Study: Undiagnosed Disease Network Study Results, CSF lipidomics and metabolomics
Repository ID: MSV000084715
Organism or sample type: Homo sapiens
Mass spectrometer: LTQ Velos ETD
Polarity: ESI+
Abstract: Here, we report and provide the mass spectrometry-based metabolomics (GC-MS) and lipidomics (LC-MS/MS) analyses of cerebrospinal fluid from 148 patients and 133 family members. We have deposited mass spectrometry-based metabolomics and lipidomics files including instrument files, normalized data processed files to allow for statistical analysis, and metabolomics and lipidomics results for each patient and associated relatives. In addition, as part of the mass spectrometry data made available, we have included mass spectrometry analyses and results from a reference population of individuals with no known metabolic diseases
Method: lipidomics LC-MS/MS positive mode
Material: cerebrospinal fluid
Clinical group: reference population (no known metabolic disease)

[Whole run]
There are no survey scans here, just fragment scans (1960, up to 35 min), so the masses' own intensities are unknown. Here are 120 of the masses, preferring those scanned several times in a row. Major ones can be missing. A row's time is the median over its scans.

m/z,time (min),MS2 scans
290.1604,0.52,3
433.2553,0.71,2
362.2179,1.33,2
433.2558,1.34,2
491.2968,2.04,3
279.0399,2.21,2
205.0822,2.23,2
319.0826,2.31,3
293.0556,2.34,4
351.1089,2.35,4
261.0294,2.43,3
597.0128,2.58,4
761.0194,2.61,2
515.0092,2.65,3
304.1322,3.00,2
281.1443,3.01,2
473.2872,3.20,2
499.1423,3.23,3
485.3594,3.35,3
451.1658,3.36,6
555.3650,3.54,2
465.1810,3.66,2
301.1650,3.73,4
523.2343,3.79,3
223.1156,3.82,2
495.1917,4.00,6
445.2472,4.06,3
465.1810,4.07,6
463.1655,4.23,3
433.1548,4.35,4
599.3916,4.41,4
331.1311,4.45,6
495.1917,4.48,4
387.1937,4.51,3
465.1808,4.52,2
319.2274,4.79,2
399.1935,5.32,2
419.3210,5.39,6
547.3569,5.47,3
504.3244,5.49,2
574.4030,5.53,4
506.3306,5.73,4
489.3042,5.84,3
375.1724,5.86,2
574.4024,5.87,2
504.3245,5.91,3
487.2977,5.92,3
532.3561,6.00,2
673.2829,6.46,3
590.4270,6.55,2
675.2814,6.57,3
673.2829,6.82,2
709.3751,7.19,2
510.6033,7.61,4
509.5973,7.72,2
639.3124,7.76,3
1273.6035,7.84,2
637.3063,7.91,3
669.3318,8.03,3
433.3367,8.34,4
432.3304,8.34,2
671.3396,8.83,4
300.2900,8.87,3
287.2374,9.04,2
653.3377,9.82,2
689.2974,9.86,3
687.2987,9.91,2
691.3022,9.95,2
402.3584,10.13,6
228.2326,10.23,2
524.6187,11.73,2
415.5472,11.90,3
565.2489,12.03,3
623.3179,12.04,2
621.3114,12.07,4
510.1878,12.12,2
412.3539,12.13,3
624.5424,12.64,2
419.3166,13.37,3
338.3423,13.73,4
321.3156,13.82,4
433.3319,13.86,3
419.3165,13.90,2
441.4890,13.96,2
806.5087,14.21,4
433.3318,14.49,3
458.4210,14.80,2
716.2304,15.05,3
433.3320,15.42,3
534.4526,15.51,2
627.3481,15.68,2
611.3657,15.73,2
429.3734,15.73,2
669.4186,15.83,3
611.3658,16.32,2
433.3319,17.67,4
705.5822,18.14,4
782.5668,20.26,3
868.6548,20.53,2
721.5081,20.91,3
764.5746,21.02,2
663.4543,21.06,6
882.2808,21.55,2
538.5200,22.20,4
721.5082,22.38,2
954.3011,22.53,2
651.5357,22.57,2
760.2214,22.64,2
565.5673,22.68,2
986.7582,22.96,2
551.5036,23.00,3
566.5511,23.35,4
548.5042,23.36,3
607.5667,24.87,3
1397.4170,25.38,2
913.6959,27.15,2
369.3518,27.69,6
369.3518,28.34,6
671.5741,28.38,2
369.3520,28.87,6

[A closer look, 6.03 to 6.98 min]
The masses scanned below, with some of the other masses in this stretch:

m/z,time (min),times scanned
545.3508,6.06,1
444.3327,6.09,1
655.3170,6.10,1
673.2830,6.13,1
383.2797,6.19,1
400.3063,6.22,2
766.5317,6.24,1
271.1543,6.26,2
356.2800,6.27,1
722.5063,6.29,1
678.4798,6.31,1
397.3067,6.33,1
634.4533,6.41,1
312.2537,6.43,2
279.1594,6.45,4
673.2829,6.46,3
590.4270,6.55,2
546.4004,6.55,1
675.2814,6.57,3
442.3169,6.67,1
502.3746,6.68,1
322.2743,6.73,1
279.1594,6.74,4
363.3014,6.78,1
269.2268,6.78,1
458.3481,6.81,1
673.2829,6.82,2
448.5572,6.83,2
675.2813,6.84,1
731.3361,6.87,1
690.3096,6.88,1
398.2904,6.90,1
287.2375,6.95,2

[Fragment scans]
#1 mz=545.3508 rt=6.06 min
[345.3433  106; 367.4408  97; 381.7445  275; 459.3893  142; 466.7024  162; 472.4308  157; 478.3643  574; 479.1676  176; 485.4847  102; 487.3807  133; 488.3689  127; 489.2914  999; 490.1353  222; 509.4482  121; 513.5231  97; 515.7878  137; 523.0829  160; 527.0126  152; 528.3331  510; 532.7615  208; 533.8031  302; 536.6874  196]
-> Best ion formula, uncertain: C31H50N2O4P+. Another ion of the same compound would help confirm this.

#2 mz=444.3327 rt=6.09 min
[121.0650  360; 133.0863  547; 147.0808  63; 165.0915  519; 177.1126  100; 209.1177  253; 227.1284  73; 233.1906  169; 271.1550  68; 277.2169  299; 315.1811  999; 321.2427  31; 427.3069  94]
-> The ion is C24H46NO6+. Confidence 1.00.
Peak assignments:
427.3069 C24H43O6+ loss of NH3
315.1811 C16H27O6+ loss of C8H19N
271.1550 C14H23O5+ loss of C10H23NO
233.1906 C16H25O+
227.1284 C12H19O4+
209.1177 C12H17O3+
165.0915 C10H13O2+
147.0808 C10H11O+
121.0650 C8H9O+

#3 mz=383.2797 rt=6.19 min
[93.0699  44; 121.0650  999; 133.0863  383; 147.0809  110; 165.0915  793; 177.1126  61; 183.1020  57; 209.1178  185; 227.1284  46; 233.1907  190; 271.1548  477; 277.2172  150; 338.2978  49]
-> Likely Triton X-45(n=4), CC(C)(C)CC(C)(C)c1ccc(OCCOCCOCCOCCO)cc1 (C22H38O5, [M+H]+). Confidence 0.75.
Candidates for C22H38O5 [M+H]+, with the chance of each:
Triton X-45(n=4), CC(C)(C)CC(C)(C)c1ccc(OCCOCCOCCOCCO)cc1: 0.75
not listed: 0.25
Peak assignments:
277.2172 C18H29O2+ from *CCOCCOc1ccc(C(C)(C)CC(C)(C)C)cc1
271.1548 C14H23O5+ from *c1ccc(OCCOCCOCCOCCO)cc1
233.1907 C16H25O+ from *CCOc1ccc(C(C)(C)CC(C)(C)C)cc1
227.1284 C12H19O4+ loss of C10H20O
209.1178 C12H17O3+ loss of C10H22O2
183.1020 C10H15O3+
165.0915 C10H13O2+
147.0809 C10H11O+
121.0650 C8H9O+
93.0699 C7H9+

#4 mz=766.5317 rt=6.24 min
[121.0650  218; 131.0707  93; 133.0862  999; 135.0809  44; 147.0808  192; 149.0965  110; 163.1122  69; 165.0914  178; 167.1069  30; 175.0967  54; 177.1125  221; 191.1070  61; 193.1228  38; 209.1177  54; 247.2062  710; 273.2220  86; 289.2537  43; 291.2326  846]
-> Tentatively CCCCCCCCCc1ccc(OCCOCCOCCOCCOCCOCCOCCOCCOCCOCCOCCOCCO)cc1 or a related isomer (C39H72O13, [M+NH4]+). Confidence 0.53.
Candidates for C39H72O13 [M+NH4]+, with the chance of each:
CCCCCCCCCc1ccc(OCCOCCOCCOCCOCCOCCOCCOCCOCCOCCOCCOCCO)cc1: 0.36
CCC(C)CCC(CC)c1ccc(OCCOCCOCCOCCOCCOCCOCCOCCOCCOCCOCCOCCO)cc1: 0.04
CCCCCCC(C)(C)c1ccc(OCCOCCOCCOCCOCCOCCOCCOCCOCCOCCOCCOCCO)cc1: 0.03
not listed: 0.57
Peak assignments:
291.2326 C19H31O2+
289.2537 C20H33O+
273.2220 C19H29O+
247.2062 C17H27O+
209.1177 C12H17O3+
191.1070 C12H15O2+
177.1125 C8H17O4+
175.0967 C8H15O4+
165.0914 C10H13O2+
163.1122 C11H15O+
149.0965 C10H13O+
147.0808 C10H11O+
135.0809 C9H11O+
133.0862 C6H13O3+
131.0707 C6H11O3+
121.0650 C8H9O+

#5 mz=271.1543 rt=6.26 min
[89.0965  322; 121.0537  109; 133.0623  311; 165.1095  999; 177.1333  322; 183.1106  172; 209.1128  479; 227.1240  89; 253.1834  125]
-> The ion is C14H23O5+. A better scan would help confirm this. Much of the strong signal is not assigned to this ion.

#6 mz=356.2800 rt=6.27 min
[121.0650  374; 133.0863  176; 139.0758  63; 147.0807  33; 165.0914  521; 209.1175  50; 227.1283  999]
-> Tentatively CC(C)(C)CC(C)(C)c1ccc(OCCOCCOCCO)cc1 or a related isomer (C20H34O4, [M+NH4]+). Confidence 0.52.
Candidates for C20H34O4 [M+NH4]+, with the chance of each:
CC(C)(C)CC(C)(C)c1ccc(OCCOCCOCCO)cc1: 0.41
CCCCCC(C)(C)c1ccc(OCCOCCOCCO)cc1: 0.06
not listed: 0.53
Peak assignments:
227.1283 C12H19O4+ loss of C8H19N
165.0914 C10H13O2+
139.0758 C8H11O2+
121.0650 C8H9O+

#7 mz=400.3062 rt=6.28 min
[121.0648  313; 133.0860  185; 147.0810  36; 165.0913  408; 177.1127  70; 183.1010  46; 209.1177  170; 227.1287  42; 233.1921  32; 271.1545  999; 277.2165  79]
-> Elutes with scan 3, and the two masses fit one molecule, C22H38O5, as [M+H]+ there and [M+NH4]+ here. Likely Triton X-45(n=4), CC(C)(C)CC(C)(C)c1ccc(OCCOCCOCCOCCO)cc1 (C22H38O5, [M+NH4]+). Confidence 0.77. Likely class: Benzene and substituted derivatives.
Candidates for C22H38O5 [M+NH4]+, with the chance of each:
Triton X-45(n=4), CC(C)(C)CC(C)(C)c1ccc(OCCOCCOCCOCCO)cc1: 0.77
not listed: 0.23
Peak assignments:
271.1545 C14H23O5+ from *c1ccc(OCCOCCOCCOCCO)cc1
227.1287 C12H19O4+ loss of C10H23NO
209.1177 C12H17O3+
183.1010 C10H15O3+
165.0913 C10H13O2+
121.0648 C8H9O+

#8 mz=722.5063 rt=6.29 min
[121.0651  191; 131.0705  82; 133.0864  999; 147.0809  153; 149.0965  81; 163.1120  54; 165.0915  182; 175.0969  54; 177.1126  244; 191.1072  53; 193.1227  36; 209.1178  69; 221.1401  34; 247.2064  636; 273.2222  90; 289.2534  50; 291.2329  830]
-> Tentatively CCCCCCCCCc1ccc(OCCOCCOCCOCCOCCOCCOCCOCCOCCOCCOCCO)cc1 or a related isomer (C37H68O12, [M+NH4]+). Confidence 0.53.
Candidates for C37H68O12 [M+NH4]+, with the chance of each:
CCCCCCCCCc1ccc(OCCOCCOCCOCCOCCOCCOCCOCCOCCOCCOCCO)cc1: 0.39
CCCCCCC(C)(C)c1ccc(OCCOCCOCCOCCOCCOCCOCCOCCOCCOCCOCCO)cc1: 0.05
CCC(C)CCC(CC)c1ccc(OCCOCCOCCOCCOCCOCCOCCOCCOCCOCCOCCO)cc1: 0.05
CCCCCC(C)(CC)c1ccc(OCCOCCOCCOCCOCCOCCOCCOCCOCCOCCOCCO)cc1: 0.04
not listed: 0.47
Peak assignments:
291.2329 C19H31O2+
289.2534 C20H33O+
273.2222 C19H29O+
247.2064 C17H27O+
209.1178 C12H17O3+
191.1072 C12H15O2+
177.1126 C8H17O4+
175.0969 C8H15O4+
165.0915 C10H13O2+
163.1120 C11H15O+
149.0965 C10H13O+
147.0809 C10H11O+
133.0864 C6H13O3+
131.0705 C6H11O3+
121.0651 C8H9O+

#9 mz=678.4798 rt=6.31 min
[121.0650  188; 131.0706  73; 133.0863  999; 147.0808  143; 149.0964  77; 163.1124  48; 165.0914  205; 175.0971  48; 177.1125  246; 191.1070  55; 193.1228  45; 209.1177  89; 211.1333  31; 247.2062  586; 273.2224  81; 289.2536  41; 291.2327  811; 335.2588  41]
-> Tentatively CCCCCCCCCc1ccc(OCCOCCOCCOCCOCCOCCOCCOCCOCCOCCO)cc1 or a related isomer (C35H64O11, [M+NH4]+). Confidence 0.53.
Candidates for C35H64O11 [M+NH4]+, with the chance of each:
CCCCCCCCCc1ccc(OCCOCCOCCOCCOCCOCCOCCOCCOCCOCCO)cc1: 0.34
CC(C)CC(C)CC(C)c1ccc(OCCOCCOCCOCCOCCOCCOCCOCCOCCOCCO)cc1: 0.06
CCC(C)CCC(CC)c1ccc(OCCOCCOCCOCCOCCOCCOCCOCCOCCOCCO)cc1: 0.06
CCCCCCC(C)(C)c1ccc(OCCOCCOCCOCCOCCOCCOCCOCCOCCOCCO)cc1: 0.04
CC(C)CCCCCCc1ccc(OCCOCCOCCOCCOCCOCCOCCOCCOCCOCCO)cc1: 0.03
not listed: 0.47
Peak assignments:
335.2588 C21H35O3+
291.2327 C19H31O2+
289.2536 C20H33O+
273.2224 C19H29O+
247.2062 C17H27O+
209.1177 C12H17O3+
193.1228 C12H17O2+
191.1070 C12H15O2+
177.1125 C8H17O4+
175.0971 C8H15O4+
165.0914 C10H13O2+
163.1124 C11H15O+
149.0964 C10H13O+
147.0808 C10H11O+
133.0863 C6H13O3+
131.0706 C6H11O3+
121.0650 C8H9O+

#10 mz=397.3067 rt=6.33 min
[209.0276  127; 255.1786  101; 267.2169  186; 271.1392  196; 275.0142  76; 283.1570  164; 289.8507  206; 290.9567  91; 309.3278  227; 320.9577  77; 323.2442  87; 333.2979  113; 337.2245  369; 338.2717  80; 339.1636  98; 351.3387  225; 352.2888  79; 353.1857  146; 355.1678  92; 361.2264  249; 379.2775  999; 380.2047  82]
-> Best ion formula, uncertain: C22H41N2O4+. Another ion of the same compound would help confirm this.

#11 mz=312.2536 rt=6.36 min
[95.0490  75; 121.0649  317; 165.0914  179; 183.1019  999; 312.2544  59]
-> [M+NH4]+ of C18H30O3; best candidate, uncertain: NP-40, CC(C)(C)CC(C)(C)c1ccc(OCCOCCO)cc1. Confidence 0.50.
Candidates for C18H30O3 [M+NH4]+, with the chance of each:
NP-40, CC(C)(C)CC(C)(C)c1ccc(OCCOCCO)cc1: 0.50
not listed: 0.50
Peak assignments:
312.2544 C18H34NO3+ precursor
183.1019 C10H15O3+ loss of C8H19N
165.0914 C10H13O2+
121.0649 C8H9O+
95.0490 C6H7O+

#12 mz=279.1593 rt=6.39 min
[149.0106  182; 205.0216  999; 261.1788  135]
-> Best ion formula, uncertain: C16H23O4+. A better scan would help confirm this. Much of the strong signal is not assigned to this ion.

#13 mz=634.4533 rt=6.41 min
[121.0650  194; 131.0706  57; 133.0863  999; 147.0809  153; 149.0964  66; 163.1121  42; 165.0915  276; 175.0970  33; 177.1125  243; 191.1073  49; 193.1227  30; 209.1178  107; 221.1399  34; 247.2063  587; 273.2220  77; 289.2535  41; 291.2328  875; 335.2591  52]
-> [M+NH4]+ of C33H60O10; best candidate, uncertain: Nonoxynol-9, CCCCCCCCCc1ccc(OCCOCCOCCOCCOCCOCCOCCOCCOCCO)cc1. Confidence 0.52.
Candidates for C33H60O10 [M+NH4]+, with the chance of each:
Nonoxynol-9, CCCCCCCCCc1ccc(OCCOCCOCCOCCOCCOCCOCCOCCOCCO)cc1: 0.52
CCC(C)CCC(CC)c1ccc(OCCOCCOCCOCCOCCOCCOCCOCCOCCO)cc1: 0.07
CCC(C)CC(C)(CC)c1ccc(OCCOCCOCCOCCOCCOCCOCCOCCOCCO)cc1: 0.06
CCCCCCC(C)(C)c1ccc(OCCOCCOCCOCCOCCOCCOCCOCCOCCO)cc1: 0.05
not listed: 0.30
Peak assignments:
335.2591 C21H35O3+
291.2328 C19H31O2+
289.2535 C20H33O+
273.2220 C19H29O+
247.2063 C17H27O+
209.1178 C12H17O3+
191.1073 C12H15O2+
177.1125 C8H17O4+
165.0915 C10H13O2+
163.1121 C11H15O+
149.0964 C10H13O+
147.0809 C10H11O+
133.0863 C6H13O3+
131.0706 C6H11O3+
121.0650 C8H9O+

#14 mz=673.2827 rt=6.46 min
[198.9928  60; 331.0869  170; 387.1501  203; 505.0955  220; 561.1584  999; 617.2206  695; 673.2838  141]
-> Losses from the precursor: C4H8 to 617.2206. Ranked ion formulas (unconfirmed): C33H46NaO13+, score 0.24.

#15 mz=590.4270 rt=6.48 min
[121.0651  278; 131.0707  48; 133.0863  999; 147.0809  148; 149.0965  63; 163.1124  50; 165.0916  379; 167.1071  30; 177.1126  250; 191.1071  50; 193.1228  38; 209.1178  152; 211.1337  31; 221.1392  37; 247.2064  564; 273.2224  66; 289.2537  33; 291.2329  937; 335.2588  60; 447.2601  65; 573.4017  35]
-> Tentatively CCCCCCCCCc1ccc(OCCOCCOCCOCCOCCOCCOCCOCCO)cc1 or a related isomer (C31H56O9, [M+NH4]+). Confidence 0.52.
Candidates for C31H56O9 [M+NH4]+, with the chance of each:
CCCCCCCCCc1ccc(OCCOCCOCCOCCOCCOCCOCCOCCO)cc1: 0.32
CCCCCCC(C)(C)c1ccc(OCCOCCOCCOCCOCCOCCOCCOCCO)cc1: 0.06
CCC(C)CCC(CC)c1ccc(OCCOCCOCCOCCOCCOCCOCCOCCO)cc1: 0.04
CCCCC(CCCC)c1ccc(OCCOCCOCCOCCOCCOCCOCCOCCO)cc1: 0.04
CCCCCC(C)(CC)c1ccc(OCCOCCOCCOCCOCCOCCOCCOCCO)cc1: 0.03
not listed: 0.51
Peak assignments:
447.2601 C22H39O9+ loss of C9H21N
291.2329 C19H31O2+
273.2224 C19H29O+
247.2064 C17H27O+
209.1178 C12H17O3+
191.1071 C12H15O2+
165.0916 C10H13O2+
163.1124 C11H15O+
149.0965 C10H13O+
147.0809 C10H11O+
131.0707 C6H11O3+
121.0651 C8H9O+

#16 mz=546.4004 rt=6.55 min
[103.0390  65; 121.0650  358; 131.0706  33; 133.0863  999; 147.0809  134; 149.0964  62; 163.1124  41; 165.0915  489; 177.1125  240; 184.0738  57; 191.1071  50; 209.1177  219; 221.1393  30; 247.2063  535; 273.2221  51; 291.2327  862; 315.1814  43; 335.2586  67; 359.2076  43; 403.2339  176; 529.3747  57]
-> Tentatively CCCCCCCCCc1ccc(OCCOCCOCCOCCOCCOCCOCCO)cc1 or a related isomer (C29H52O8, [M+NH4]+). Confidence 0.51.
Candidates for C29H52O8 [M+NH4]+, with the chance of each:
CCCCCCCCCc1ccc(OCCOCCOCCOCCOCCOCCOCCO)cc1: 0.21
CCCCCCC(C)(C)c1ccc(OCCOCCOCCOCCOCCOCCOCCO)cc1: 0.17
not listed: 0.62
Peak assignments:
529.3747 C29H53O8+ loss of NH3
403.2339 C20H35O8+ loss of C9H21N
359.2076 C18H31O7+ loss of C11H25NO
315.1814 C16H27O6+
291.2327 C19H31O2+
273.2221 C19H29O+
247.2063 C17H27O+
209.1177 C12H17O3+
191.1071 C12H15O2+
165.0915 C10H13O2+
163.1124 C11H15O+
149.0964 C10H13O+
147.0809 C10H11O+
121.0650 C8H9O+
103.0390 C4H7O3+

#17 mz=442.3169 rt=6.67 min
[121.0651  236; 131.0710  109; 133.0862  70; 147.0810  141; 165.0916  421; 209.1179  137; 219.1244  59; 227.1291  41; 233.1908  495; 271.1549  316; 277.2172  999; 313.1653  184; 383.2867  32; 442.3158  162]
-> Ion C24H44NO6+, likely [M+NH4]+ of C24H40O6; structure open. Confidence 0.97.
Peak assignments:
442.3158 C24H44NO6+ precursor
313.1653 C16H25O6+ loss of C8H19N
277.2172 C18H29O2+ loss of C6H15NO4
271.1549 C14H23O5+ loss of C10H21NO
233.1908 C16H25O+
227.1291 C12H19O4+
219.1244 C10H19O5+
209.1179 C12H17O3+
165.0916 C10H13O2+
147.0810 C10H11O+
131.0710 C6H11O3+
121.0651 C8H9O+

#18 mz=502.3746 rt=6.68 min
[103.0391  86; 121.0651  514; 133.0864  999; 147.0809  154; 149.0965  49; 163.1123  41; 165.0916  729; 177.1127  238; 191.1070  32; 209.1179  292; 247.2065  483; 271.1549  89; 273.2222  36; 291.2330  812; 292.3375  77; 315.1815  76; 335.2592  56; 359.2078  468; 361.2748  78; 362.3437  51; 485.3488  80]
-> Tentatively CCCCCCCCCc1ccc(OCCOCCOCCOCCOCCOCCO)cc1 or a related isomer (C27H48O7, [M+NH4]+). Confidence 0.51.
Candidates for C27H48O7 [M+NH4]+, with the chance of each:
CCCCCCCCCc1ccc(OCCOCCOCCOCCOCCOCCO)cc1: 0.37
CCCCCCC(C)(C)c1ccc(OCCOCCOCCOCCOCCOCCO)cc1: 0.29
CCC(C)CCC(CC)c1ccc(OCCOCCOCCOCCOCCOCCO)cc1: 0.04
not listed: 0.30
Peak assignments:
485.3488 C27H49O7+ loss of NH3
362.3437 C24H44NO+ loss of C3H8O6
359.2078 C18H31O7+ loss of C9H21N
315.1815 C16H27O6+ loss of C11H25NO
271.1549 C14H23O5+
247.2065 C17H27O+
209.1179 C12H17O3+
165.0916 C10H13O2+
163.1123 C11H15O+
149.0965 C10H13O+
147.0809 C10H11O+
121.0651 C8H9O+
103.0391 C4H7O3+

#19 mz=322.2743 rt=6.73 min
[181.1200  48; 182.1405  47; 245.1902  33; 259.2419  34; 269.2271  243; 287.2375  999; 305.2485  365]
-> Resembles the [M+NH4]+ spectrum of Oxandrolone (CC12COC(=O)CC1CCC1C2CCC2(C)C1CCC2(C)O, m/z 324.2533); the precursor differs by +CH2 -O. 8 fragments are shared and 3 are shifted. That gives C20H32O2 ([M+NH4]+). The scaffold is a hypothesis.
Peak assignments:
305.2485 C20H33O2+ loss of NH3
287.2375 C20H31O+ loss of H2O + NH3
269.2271 C20H29+ loss of 2 H2O + NH3

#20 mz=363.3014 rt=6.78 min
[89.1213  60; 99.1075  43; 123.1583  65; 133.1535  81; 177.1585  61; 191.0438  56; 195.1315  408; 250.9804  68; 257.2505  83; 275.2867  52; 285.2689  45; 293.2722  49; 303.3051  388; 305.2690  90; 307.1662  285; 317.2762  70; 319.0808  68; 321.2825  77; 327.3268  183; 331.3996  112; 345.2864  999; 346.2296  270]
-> Best ion formula, uncertain: C22H39N2O2+. A better scan would help confirm this.

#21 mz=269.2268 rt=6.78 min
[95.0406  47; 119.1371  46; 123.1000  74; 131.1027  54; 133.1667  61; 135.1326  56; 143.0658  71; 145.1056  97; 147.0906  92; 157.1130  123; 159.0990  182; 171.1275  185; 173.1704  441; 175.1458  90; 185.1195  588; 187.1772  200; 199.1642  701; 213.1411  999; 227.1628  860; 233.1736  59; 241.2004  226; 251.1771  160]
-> Best ion formula, uncertain: C20H29+. A better scan would help confirm this. Much of the strong signal is not assigned to this ion.

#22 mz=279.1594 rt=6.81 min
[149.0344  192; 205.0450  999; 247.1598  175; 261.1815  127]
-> The ion is C16H23O4+. A better scan would help confirm this. Much of the strong signal is not assigned to this ion.

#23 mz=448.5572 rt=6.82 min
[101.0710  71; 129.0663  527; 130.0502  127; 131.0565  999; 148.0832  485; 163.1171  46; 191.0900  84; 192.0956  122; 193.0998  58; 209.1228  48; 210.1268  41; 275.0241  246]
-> Low-mass fragments fit 130.0502 C5H8NO3+, 101.0710 C4H9N2O+.

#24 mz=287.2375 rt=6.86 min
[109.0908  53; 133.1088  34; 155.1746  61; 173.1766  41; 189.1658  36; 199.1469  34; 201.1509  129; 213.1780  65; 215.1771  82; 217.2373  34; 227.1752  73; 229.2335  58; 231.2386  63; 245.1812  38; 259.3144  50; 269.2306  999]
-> Best ion formula, uncertain: C20H31O+.

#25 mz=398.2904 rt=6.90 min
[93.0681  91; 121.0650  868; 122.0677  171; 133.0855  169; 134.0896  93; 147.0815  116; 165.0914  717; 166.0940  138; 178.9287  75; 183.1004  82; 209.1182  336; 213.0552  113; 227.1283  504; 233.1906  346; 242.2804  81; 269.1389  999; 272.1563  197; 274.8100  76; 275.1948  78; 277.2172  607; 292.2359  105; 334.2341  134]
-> The ion is C22H40NO5+. Confidence 0.99.
Peak assignments:
277.2172 C18H29O2+ loss of C4H11NO3
269.1389 C14H21O5+ loss of C8H19N
233.1906 C16H25O+ loss of C6H15NO4
227.1283 C12H19O4+ loss of C10H21NO
209.1182 C12H17O3+ loss of C10H23NO2
165.0914 C10H13O2+
147.0815 C10H11O+
121.0650 C8H9O+

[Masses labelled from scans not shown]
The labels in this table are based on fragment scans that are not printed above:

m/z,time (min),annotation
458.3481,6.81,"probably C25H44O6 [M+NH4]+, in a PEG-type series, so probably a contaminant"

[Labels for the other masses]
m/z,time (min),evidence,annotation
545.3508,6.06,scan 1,tentatively C31H50N2O4P+
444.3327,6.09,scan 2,C24H46NO6+
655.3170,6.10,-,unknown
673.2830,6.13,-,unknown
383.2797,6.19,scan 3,"likely Triton X-45(n=4), C22H38O5 [M+H]+, usually a lab contaminant"
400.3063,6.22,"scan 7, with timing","probably [M+NH4]+ of the molecule that gives 383.2797 (likely Triton X-45(n=4)), usually a lab contaminant"
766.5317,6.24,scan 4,"tentatively CCCCCCCCCc1ccc(OCCOCCOCCOCCOCCOCCOCCOCCOCCOCCOCCOCCO)cc1 or an isomer, C39H72O13 [M+NH4]+, usually a lab contaminant"
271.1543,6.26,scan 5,probably C14H23O5+ (the spectrum may be mixed)
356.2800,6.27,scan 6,"tentatively CC(C)(C)CC(C)(C)c1ccc(OCCOCCOCCO)cc1 or an isomer, C20H34O4 [M+NH4]+, usually a lab contaminant"
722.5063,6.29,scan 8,"tentatively CCCCCCCCCc1ccc(OCCOCCOCCOCCOCCOCCOCCOCCOCCOCCOCCO)cc1 or an isomer, C37H68O12 [M+NH4]+, usually a lab contaminant"
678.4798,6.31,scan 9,"tentatively CCCCCCCCCc1ccc(OCCOCCOCCOCCOCCOCCOCCOCCOCCOCCO)cc1 or an isomer, C35H64O11 [M+NH4]+, usually a lab contaminant"
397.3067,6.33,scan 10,tentatively C22H41N2O4+
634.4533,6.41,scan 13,"tentatively Nonoxynol-9, C33H60O10 [M+NH4]+, usually a lab contaminant"
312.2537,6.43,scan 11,"tentatively NP-40, C18H30O3 [M+NH4]+, usually a lab contaminant"
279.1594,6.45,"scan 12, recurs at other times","tentatively C16H23O4+ (the spectrum may be mixed) (perhaps background, or a peak's tail)"
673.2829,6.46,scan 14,unknown
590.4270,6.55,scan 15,"tentatively CCCCCCCCCc1ccc(OCCOCCOCCOCCOCCOCCOCCOCCO)cc1 or an isomer, C31H56O9 [M+NH4]+, usually a lab contaminant"
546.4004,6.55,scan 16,"tentatively CCCCCCCCCc1ccc(OCCOCCOCCOCCOCCOCCOCCO)cc1 or an isomer, C29H52O8 [M+NH4]+, usually a lab contaminant"
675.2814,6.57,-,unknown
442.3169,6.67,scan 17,probably C24H40O6 [M+NH4]+
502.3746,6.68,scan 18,"tentatively CCCCCCCCCc1ccc(OCCOCCOCCOCCOCCOCCO)cc1 or an isomer, C27H48O7 [M+NH4]+, usually a lab contaminant"
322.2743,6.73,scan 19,probably C20H32O2 [M+NH4]+
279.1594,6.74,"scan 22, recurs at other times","probably C16H23O4+ (the spectrum may be mixed) (perhaps background, or a peak's tail)"
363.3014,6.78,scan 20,tentatively C22H39N2O2+
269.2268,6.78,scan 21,tentatively C20H29+ (the spectrum may be mixed)
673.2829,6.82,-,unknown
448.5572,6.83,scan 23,unknown
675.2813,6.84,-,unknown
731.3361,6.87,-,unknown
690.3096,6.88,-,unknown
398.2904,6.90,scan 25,C22H40NO5+
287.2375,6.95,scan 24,tentatively C20H31O+

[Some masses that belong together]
- At 6.19 min, 2 masses probably come from one molecule, likely Triton X-45(n=4) (C22H38O5), usually a lab contaminant: 383.2797 [M+H]+ and 400.3063 [M+NH4]+.